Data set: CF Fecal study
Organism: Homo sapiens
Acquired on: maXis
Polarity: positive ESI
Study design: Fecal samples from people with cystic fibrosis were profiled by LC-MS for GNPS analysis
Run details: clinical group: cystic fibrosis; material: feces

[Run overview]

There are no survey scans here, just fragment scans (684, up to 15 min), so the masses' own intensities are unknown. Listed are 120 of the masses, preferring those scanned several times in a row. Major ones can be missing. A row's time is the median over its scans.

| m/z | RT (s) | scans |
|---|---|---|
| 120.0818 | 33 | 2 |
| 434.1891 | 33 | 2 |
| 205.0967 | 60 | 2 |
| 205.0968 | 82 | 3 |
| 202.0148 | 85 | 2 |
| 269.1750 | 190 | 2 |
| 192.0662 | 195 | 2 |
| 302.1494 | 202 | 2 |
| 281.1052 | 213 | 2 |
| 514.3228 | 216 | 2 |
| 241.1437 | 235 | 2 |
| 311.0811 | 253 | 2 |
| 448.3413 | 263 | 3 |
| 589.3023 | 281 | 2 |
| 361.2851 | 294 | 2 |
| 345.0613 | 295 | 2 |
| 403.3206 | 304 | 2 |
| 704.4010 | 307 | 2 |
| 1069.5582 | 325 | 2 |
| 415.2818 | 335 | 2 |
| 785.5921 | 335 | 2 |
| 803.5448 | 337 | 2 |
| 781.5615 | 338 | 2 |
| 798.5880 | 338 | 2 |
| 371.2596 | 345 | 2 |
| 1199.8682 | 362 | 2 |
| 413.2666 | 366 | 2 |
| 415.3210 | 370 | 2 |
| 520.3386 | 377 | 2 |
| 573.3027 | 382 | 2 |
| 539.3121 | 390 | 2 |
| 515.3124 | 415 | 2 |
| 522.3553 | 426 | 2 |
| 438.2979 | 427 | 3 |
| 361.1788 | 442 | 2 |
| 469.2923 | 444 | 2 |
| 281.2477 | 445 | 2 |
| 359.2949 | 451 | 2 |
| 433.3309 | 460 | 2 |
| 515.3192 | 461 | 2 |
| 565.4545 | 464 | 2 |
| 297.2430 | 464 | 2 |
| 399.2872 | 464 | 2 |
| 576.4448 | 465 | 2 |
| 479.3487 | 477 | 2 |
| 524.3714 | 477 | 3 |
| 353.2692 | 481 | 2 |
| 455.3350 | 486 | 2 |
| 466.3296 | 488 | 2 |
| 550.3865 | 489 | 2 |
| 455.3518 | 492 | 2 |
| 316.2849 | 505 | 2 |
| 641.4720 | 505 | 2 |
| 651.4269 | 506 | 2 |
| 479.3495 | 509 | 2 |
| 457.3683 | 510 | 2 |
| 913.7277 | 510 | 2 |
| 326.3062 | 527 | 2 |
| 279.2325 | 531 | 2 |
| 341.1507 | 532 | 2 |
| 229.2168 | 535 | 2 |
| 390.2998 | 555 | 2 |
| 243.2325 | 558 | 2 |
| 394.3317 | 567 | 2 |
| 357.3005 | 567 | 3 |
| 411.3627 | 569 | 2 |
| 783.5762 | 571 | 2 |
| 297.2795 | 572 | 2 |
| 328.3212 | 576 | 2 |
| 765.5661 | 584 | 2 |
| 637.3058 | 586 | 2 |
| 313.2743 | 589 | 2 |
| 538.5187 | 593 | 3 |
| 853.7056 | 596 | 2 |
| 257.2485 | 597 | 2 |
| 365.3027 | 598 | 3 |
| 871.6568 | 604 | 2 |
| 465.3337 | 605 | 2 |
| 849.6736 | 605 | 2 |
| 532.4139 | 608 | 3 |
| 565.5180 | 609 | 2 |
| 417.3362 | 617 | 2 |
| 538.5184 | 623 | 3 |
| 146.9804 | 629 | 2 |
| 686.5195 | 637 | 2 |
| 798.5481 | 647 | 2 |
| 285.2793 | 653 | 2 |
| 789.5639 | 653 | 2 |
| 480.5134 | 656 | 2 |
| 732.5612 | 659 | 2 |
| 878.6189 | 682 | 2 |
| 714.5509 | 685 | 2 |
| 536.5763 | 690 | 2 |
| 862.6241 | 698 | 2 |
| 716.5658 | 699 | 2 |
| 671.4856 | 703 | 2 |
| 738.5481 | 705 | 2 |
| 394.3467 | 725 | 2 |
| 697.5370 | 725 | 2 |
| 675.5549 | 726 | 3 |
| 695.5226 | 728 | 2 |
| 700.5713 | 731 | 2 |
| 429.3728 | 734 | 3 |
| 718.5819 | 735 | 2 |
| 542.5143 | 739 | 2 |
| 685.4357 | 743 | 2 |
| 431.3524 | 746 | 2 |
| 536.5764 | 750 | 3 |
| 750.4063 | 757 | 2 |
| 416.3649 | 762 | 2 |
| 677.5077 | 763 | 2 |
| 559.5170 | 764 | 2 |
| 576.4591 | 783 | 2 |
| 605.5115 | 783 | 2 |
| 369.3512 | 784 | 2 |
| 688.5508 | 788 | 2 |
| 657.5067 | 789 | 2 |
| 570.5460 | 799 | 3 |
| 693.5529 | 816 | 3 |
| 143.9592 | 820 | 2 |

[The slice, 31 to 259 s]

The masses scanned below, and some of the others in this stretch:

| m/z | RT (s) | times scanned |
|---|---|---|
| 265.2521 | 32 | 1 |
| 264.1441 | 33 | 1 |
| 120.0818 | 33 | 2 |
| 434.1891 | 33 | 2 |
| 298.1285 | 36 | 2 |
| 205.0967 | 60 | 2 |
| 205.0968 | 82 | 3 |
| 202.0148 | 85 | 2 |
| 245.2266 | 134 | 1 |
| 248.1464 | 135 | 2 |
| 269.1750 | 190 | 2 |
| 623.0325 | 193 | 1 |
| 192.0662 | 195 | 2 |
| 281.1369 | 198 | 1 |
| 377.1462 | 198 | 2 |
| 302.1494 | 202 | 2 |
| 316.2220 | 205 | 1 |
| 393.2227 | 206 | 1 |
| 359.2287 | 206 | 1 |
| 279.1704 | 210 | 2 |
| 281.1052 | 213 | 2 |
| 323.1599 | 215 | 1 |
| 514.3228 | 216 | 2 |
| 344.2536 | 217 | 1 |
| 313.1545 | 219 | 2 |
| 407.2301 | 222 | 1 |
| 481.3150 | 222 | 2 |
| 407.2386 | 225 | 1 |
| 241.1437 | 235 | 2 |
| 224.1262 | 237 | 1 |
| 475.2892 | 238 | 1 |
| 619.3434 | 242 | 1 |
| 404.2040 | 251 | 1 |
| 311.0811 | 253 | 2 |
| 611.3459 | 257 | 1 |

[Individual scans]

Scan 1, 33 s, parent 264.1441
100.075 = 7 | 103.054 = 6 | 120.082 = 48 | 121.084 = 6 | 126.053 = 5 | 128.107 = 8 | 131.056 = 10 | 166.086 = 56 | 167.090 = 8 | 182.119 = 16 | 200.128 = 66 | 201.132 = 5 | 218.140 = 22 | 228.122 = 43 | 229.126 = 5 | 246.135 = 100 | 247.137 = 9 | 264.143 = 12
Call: C11H22NO6+; most likely C11H21NO6 as [M+H]+. No structure assigned. (p = 0.94). Likely class: Carboxylic acids and derivatives.
Candidates for C11H21NO6 [M+H]+, with the chance of each:
- CC(C)CC(NCC(=O)C(O)C(O)CO)C(=O)O, p=0.19
- CC(C)CC(NCC1(O)OCC(O)C1O)C(=O)O (in silico), p=0.11
- CCC(C)C(NCC(=O)C(O)C(O)CO)C(=O)O, p=0.04
- not listed, p=0.66

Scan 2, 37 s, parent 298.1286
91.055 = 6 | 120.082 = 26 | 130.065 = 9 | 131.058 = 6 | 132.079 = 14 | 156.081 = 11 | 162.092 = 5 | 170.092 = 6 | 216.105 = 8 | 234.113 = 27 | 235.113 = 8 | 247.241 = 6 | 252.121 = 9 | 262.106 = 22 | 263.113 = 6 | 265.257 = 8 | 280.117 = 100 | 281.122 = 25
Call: C14H20NO6+; most likely C14H19NO6 as [M+H]+. No structure assigned. (p = 0.94). Likely class: Carboxylic acids and derivatives.
Candidates for C14H19NO6 [M+H]+, with the chance of each:
- O=C(O)C(Cc1ccccc1)NCC1(O)OCC(O)C1O, p=0.24
- O=C(O)C(Cc1ccccc1)NCC(=O)C(O)C(O)CO, p=0.19
- not listed, p=0.57

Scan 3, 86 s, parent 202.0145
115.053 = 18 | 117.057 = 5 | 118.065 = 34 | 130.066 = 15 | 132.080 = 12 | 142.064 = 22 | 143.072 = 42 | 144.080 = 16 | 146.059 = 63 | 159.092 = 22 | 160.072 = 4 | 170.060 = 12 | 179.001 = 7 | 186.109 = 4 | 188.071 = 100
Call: Formula: undetermined. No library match.

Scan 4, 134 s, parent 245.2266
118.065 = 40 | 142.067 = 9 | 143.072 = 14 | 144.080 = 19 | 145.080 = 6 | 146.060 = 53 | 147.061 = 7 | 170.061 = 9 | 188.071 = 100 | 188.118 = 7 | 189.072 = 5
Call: Formula: undetermined. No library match.

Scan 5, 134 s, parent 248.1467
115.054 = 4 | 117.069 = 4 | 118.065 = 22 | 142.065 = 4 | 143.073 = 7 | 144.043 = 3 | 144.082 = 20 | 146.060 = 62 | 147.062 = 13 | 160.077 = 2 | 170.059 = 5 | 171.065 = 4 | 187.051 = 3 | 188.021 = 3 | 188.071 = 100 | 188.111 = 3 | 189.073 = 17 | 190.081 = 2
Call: Small ions: 144.082 C10H10N+, 118.065 C8H8N+. Formula: undetermined. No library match.

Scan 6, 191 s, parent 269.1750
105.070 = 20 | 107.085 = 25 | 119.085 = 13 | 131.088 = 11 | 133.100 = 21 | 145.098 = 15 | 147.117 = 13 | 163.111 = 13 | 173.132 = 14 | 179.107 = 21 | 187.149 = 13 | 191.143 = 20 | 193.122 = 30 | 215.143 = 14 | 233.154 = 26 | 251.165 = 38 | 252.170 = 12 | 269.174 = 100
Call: C15H25O4+; most likely C15H24O4 as [M+H]+. No structure assigned. (p = 0.85).
Candidates for C15H24O4 [M+H]+, with the chance of each:
- Deoxydihydro-artemisinin, CC1CCC2C(C)C(O)OC3OC4(C)CCC1C32O4, p=0.10
- CC1CCC2C(C)COC3OC4(C)CCC1C32OO4, p=0.03
- not listed, p=0.87

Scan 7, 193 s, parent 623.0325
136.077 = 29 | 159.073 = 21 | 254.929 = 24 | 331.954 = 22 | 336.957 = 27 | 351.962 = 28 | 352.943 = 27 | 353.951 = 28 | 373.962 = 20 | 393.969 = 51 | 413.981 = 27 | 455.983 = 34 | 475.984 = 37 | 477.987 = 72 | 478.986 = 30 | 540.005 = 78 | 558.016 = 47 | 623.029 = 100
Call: Small ions: 136.077 C8H10NO+. Often a marker: 136.077 (tyrosine immonium); isomers are possible. Formula: undetermined. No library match.

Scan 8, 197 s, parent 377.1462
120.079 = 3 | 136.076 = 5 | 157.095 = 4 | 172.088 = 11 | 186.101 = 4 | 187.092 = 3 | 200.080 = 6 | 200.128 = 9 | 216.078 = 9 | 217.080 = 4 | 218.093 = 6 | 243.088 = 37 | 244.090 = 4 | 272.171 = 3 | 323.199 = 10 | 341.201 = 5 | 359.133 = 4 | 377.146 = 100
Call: Tentatively Riboflavin, Cc1cc2nc3c(=O)[nH]c(=O)nc-3n(CC(O)C(O)C(O)CO)c2cc1C (C17H20N4O6, [M+H]+). (p = 0.58). Likely class: Pteridines and derivatives.
Candidates for C17H20N4O6 [M+H]+, with the chance of each:
- Riboflavin, Cc1cc2nc3c(=O)[nH]c(=O)nc-3n(CC(O)C(O)C(O)CO)c2cc1C, p=0.58
- Cc1ccc2c(nc3c(=O)[nH]c(=O)nc-3n2CC(O)C(O)C(O)CO)c1C, p=0.09
- not listed, p=0.33

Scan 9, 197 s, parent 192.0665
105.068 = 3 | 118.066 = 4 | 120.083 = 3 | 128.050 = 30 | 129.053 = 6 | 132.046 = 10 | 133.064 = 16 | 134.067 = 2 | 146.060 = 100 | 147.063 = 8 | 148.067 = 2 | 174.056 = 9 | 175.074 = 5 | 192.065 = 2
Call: Precursor loses CH2O2 to 146.060, C2H4O2 to 132.046, CH2O2 + H2O to 128.050. Likely (2-oxo-2,3-dihydro-1H-indol-3-yl)acetic acid, O=C(O)CC1C(O)=Nc2ccccc21 (C10H9NO3, [M+H]+). (p = 0.86). Likely class: Indoles and derivatives.
Candidates for C10H9NO3 [M+H]+, with the chance of each:
- (2-oxo-2,3-dihydro-1H-indol-3-yl)acetic acid, O=C(O)CC1C(O)=Nc2ccccc21, p=0.86
- not listed, p=0.14

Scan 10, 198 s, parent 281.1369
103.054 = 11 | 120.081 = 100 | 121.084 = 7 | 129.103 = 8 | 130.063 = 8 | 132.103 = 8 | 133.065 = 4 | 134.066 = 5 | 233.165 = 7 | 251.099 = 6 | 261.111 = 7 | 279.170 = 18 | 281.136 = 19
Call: Small ions: 120.081 C8H10N+, 103.054 C8H7+. Often a marker: 120.081 (phenylalanine immonium); isomers are possible. Formula: undetermined. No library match.

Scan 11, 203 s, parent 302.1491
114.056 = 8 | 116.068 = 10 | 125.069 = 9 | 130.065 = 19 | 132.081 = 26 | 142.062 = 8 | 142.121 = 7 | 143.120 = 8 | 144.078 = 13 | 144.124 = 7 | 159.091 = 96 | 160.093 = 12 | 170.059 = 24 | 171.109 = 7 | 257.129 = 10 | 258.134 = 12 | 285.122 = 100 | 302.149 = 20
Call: Precursor loses NH3 to 285.122. Likely trp-pro, NC(Cc1c[nH]c2ccccc12)C(=O)N1CCCC1C(=O)O or a close isomer (C16H19N3O3, [M+H]+). (p = 0.85) Likely class: Carboxylic acids and derivatives. A better scan would help confirm this.

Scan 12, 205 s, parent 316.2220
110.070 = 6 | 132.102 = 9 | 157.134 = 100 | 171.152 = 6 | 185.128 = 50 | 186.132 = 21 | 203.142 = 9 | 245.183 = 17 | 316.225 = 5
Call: C15H30N3O4+; most likely C15H29N3O4 as [M+H]+. No structure assigned. (p = 0.99).
Candidates for C15H29N3O4 [M+H]+, with the chance of each:
- Leu-Ala-Leu, CC(C)CC(N)C(=O)NC(C)C(=O)NC(CC(C)C)C(=O)O, p=0.06
- Ala-Ile-Ile, CCC(C)C(NC(=O)C(NC(=O)C(C)N)C(C)CC)C(=O)O, p=0.03
- Ala-Leu-Ile, CCC(C)C(NC(=O)C(CC(C)C)NC(=O)C(C)N)C(=O)O, p=0.03
- not listed, p=0.88

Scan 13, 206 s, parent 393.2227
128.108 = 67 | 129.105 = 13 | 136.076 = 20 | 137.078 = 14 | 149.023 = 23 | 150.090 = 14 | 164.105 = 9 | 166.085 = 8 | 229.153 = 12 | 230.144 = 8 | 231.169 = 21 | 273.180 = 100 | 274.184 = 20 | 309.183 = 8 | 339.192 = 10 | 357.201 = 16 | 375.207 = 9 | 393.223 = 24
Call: Precursor loses 2 H2O to 357.201, C6H10O5 to 231.169. Small ions: 128.108 C7H14NO+. Formula: undetermined. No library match.

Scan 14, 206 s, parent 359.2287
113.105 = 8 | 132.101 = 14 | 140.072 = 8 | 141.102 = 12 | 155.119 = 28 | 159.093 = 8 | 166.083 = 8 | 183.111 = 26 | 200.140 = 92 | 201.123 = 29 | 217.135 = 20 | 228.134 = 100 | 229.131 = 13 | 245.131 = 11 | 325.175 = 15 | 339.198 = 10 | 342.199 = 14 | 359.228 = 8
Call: C16H31N4O5+; most likely C16H30N4O5 as [M+H]+. No structure assigned. (p = 0.89). Likely class: Polypeptides.
Candidates for C16H30N4O5 [M+H]+, with the chance of each:
- Asn-Ile-Ile, CCC(C)C(NC(=O)C(NC(=O)C(N)CC(N)=O)C(C)CC)C(=O)O, p=0.07
- Asn-Leu-Leu, CC(C)CC(NC(=O)C(CC(C)C)NC(=O)C(N)CC(N)=O)C(=O)O, p=0.05
- not listed, p=0.88

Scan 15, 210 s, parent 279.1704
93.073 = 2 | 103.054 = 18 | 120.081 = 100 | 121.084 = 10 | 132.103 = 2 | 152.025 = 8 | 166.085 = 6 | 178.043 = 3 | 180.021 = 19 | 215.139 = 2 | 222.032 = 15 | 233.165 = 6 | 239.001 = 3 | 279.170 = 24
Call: Ion formula probably C15H23N2O3+. (p = 0.69)

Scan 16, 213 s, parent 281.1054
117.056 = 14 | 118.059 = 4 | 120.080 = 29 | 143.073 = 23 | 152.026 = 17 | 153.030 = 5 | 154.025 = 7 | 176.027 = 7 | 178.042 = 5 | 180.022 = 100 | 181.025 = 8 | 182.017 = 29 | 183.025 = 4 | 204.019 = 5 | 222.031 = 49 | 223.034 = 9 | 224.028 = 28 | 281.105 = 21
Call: The ion is C14H18ClN2O2+. (p = 0.94) Likely class: Carboxylic acids and derivatives.

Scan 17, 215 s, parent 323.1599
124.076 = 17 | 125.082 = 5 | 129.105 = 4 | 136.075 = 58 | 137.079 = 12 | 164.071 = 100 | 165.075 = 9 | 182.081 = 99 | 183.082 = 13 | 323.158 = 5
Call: Ion formula probably C16H23N2O5+. (p = 0.51)

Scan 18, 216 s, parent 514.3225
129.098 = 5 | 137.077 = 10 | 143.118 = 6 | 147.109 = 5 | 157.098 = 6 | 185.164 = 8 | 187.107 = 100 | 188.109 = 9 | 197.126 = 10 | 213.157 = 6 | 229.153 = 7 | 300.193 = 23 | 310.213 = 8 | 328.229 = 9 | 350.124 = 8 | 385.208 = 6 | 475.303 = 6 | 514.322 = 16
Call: C24H44N5O7+; most likely C24H43N5O7 as [M+H]+. No structure assigned. (p = 0.75)

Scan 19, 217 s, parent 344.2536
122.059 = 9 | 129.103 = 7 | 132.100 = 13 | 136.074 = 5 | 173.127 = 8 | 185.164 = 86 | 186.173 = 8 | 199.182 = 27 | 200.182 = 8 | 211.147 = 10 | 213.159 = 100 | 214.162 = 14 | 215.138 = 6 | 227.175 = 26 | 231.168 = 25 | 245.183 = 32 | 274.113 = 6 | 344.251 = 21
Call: [M+H]+ of C17H33N3O4; a weak lead is Ile-Val-Leu, CCC(C)C(N)C(=O)NC(C(=O)NC(CC(C)C)C(=O)O)C(C)C or something close to it. (p = 0.50) Likely class: Polypeptides.

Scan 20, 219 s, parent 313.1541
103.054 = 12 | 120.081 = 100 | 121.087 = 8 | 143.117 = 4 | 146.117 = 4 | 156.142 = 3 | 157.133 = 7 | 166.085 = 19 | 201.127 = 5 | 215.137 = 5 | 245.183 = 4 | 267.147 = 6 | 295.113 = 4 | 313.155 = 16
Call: Likely Phe-Phe, NC(Cc1ccccc1)C(=O)NC(Cc1ccccc1)C(=O)O or a close isomer (C18H20N2O3, [M+H]+). (p = 0.84) Likely class: Carboxylic acids and derivatives.

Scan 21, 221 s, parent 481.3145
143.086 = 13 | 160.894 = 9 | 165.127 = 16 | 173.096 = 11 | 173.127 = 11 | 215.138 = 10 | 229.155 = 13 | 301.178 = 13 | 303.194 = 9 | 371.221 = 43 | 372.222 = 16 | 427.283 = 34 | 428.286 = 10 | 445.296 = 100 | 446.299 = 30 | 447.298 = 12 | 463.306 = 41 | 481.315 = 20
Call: The ion is C27H45O7+. (p = 1.00). Likely class: Steroids and steroid derivatives.
Candidates for C27H44O7 [M+H]+, with the chance of each:
- Ecdysterone, CC(C)(O)CCC(O)C(C)(O)C1CCC2(O)C3=CC(=O)C4CC(O)C(O)CC4(C)C3CCC12C, p=0.26
- 25S-Inokosterone, CC(CO)CCC(O)C(C)(O)C1CCC2(O)C3=CC(=O)C4CC(O)C(O)CC4(C)C3CCC12C, p=0.08
- CC(C(O)C(O)CC(C)(C)O)C1CCC2(O)C3=CC(=O)C4CC(O)C(O)CC4(C)C3CCC12C, p=0.06
- CC(C)(O)CC(O)CC(C)(O)C1CCC2(O)C3=CC(=O)C4CC(O)C(O)CC4(C)C3CCC12C, p=0.04
- not listed, p=0.56

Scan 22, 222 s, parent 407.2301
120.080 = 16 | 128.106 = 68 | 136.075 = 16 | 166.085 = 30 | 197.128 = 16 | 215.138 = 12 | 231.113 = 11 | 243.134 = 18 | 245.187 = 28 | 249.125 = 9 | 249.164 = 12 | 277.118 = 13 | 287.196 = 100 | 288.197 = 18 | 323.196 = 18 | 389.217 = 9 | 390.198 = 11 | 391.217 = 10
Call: Ion formula probably C20H31N4O5+. (p = 0.67)

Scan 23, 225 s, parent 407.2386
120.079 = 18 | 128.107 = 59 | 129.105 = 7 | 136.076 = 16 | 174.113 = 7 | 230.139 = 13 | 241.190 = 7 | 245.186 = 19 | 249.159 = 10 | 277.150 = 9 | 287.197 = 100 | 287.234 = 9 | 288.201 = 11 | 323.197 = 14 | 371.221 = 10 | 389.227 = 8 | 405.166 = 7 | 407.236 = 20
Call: Precursor loses C6H10O5 to 245.186. Small ions: 174.113 C8H16NO3+, 128.107 C7H14NO+. Tentative formulas, best first: C18H35N2O8+, score 0.57. Top candidate: [M+H]+ of C18H34N2O8. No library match.

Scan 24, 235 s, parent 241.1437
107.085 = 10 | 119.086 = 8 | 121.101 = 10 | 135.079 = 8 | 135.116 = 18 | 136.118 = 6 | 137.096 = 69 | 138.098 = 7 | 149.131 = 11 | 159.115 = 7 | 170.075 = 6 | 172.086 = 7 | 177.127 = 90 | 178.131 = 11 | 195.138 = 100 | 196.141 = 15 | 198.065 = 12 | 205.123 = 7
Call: C13H21O4+; most likely C13H20O4 as [M+H]+. No structure assigned. (p = 0.95)

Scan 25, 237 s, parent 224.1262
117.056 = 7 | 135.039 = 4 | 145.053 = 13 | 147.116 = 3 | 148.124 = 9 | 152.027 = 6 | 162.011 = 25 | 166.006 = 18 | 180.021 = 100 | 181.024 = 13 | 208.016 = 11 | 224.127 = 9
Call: Ion formula probably C10H19NNaO3+. This ion alone may not settle the call. Much of the strong signal is not assigned to this ion.

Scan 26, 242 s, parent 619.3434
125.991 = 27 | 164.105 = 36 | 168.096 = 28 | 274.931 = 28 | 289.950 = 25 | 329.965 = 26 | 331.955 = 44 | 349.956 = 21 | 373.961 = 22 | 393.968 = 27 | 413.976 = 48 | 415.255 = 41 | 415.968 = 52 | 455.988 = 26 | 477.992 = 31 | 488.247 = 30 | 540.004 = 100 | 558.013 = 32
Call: Ion formula probably C30H47N6O8+. A better scan would help confirm this. Much of the strong signal is not assigned to this ion.

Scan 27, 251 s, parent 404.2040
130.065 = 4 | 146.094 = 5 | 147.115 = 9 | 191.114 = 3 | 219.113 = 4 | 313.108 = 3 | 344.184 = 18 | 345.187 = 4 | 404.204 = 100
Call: Precursor loses C2H4O2 to 344.184. Small ions: 130.065 C9H8N+. Often a marker: 130.065 (indole methylene); isomers are possible. Formula: undetermined. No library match.

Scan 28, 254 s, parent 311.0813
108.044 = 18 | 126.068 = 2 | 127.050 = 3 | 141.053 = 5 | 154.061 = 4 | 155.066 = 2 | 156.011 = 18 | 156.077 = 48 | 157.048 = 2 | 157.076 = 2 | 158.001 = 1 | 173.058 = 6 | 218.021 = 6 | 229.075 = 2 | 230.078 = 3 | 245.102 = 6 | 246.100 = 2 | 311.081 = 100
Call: Likely Sulfadimethoxine, COc1cc(NS(=O)(=O)c2ccc(N)cc2)nc(OC)n1 (C12H14N4O4S, [M+H]+). (p = 0.77). Likely class: Benzene and substituted derivatives.
Candidates for C12H14N4O4S [M+H]+, with the chance of each:
- Sulfadimethoxine, COc1cc(NS(=O)(=O)c2ccc(N)cc2)nc(OC)n1, p=0.77
- sulphamoprine, COc1cc(OC)nc(NS(=O)(=O)c2ccc(N)cc2)n1, p=0.09
- Sulfadoxine, COc1ncnc(NS(=O)(=O)c2ccc(N)cc2)c1OC, p=0.05
- not listed, p=0.09

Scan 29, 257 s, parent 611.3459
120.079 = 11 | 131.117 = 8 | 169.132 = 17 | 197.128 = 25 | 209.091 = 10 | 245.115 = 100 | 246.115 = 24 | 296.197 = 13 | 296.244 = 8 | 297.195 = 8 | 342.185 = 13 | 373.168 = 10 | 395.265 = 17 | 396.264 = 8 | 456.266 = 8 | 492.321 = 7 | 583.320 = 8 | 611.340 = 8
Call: Ion formula probably C33H47N4O7+. A better scan would help confirm this. (p = 0.73)

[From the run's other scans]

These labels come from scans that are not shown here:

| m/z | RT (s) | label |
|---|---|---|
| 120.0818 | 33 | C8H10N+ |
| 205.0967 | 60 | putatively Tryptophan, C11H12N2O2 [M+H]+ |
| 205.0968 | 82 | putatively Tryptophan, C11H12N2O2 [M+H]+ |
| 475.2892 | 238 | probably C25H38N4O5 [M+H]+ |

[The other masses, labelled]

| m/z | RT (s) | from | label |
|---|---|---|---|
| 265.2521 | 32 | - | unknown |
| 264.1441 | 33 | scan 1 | probably C11H21NO6 [M+H]+ |
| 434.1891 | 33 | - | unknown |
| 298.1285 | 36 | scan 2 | probably C14H19NO6 [M+H]+ |
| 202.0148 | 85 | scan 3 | unknown |
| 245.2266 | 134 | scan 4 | unknown |
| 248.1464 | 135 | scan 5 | unknown |
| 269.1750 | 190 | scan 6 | probably C15H24O4 [M+H]+ |
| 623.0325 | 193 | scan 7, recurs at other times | unknown (perhaps background, or a peak's tail) |
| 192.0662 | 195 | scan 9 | likely (2-oxo-2,3-dihydro-1H-indol-3-yl)acetic acid, C10H9NO3 [M+H]+ |
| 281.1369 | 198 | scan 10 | unknown |
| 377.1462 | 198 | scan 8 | tentatively Riboflavin, C17H20N4O6 [M+H]+ |
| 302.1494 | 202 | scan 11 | likely trp-pro or an isomer, C16H19N3O3 [M+H]+ |
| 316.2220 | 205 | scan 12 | probably C15H29N3O4 [M+H]+ |
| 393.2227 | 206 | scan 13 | unknown |
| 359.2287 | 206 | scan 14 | probably C16H30N4O5 [M+H]+ |
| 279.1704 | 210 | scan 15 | tentatively C15H23N2O3+ |
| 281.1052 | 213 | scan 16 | C14H18ClN2O2+ |
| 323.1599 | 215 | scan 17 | tentatively C16H23N2O5+ |
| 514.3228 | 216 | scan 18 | probably C24H43N5O7 [M+H]+ |
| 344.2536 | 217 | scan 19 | tentatively Ile-Val-Leu or an isomer, C17H33N3O4 [M+H]+ |
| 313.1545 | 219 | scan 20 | likely Phe-Phe or an isomer, C18H20N2O3 [M+H]+ |
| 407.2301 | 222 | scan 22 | tentatively C20H31N4O5+ |
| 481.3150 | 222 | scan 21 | C27H45O7+ |
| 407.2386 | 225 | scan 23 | unknown |
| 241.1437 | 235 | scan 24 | probably C13H20O4 [M+H]+ |
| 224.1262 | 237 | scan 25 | tentatively C10H19NNaO3+ (the spectrum may be mixed) |
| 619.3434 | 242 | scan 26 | tentatively C30H47N6O8+ (the spectrum may be mixed) |
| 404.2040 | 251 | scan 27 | unknown |
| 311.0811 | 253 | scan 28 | likely Sulfadimethoxine, C12H14N4O4S [M+H]+, often an added standard |
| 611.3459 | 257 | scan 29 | tentatively C33H47N4O7+ |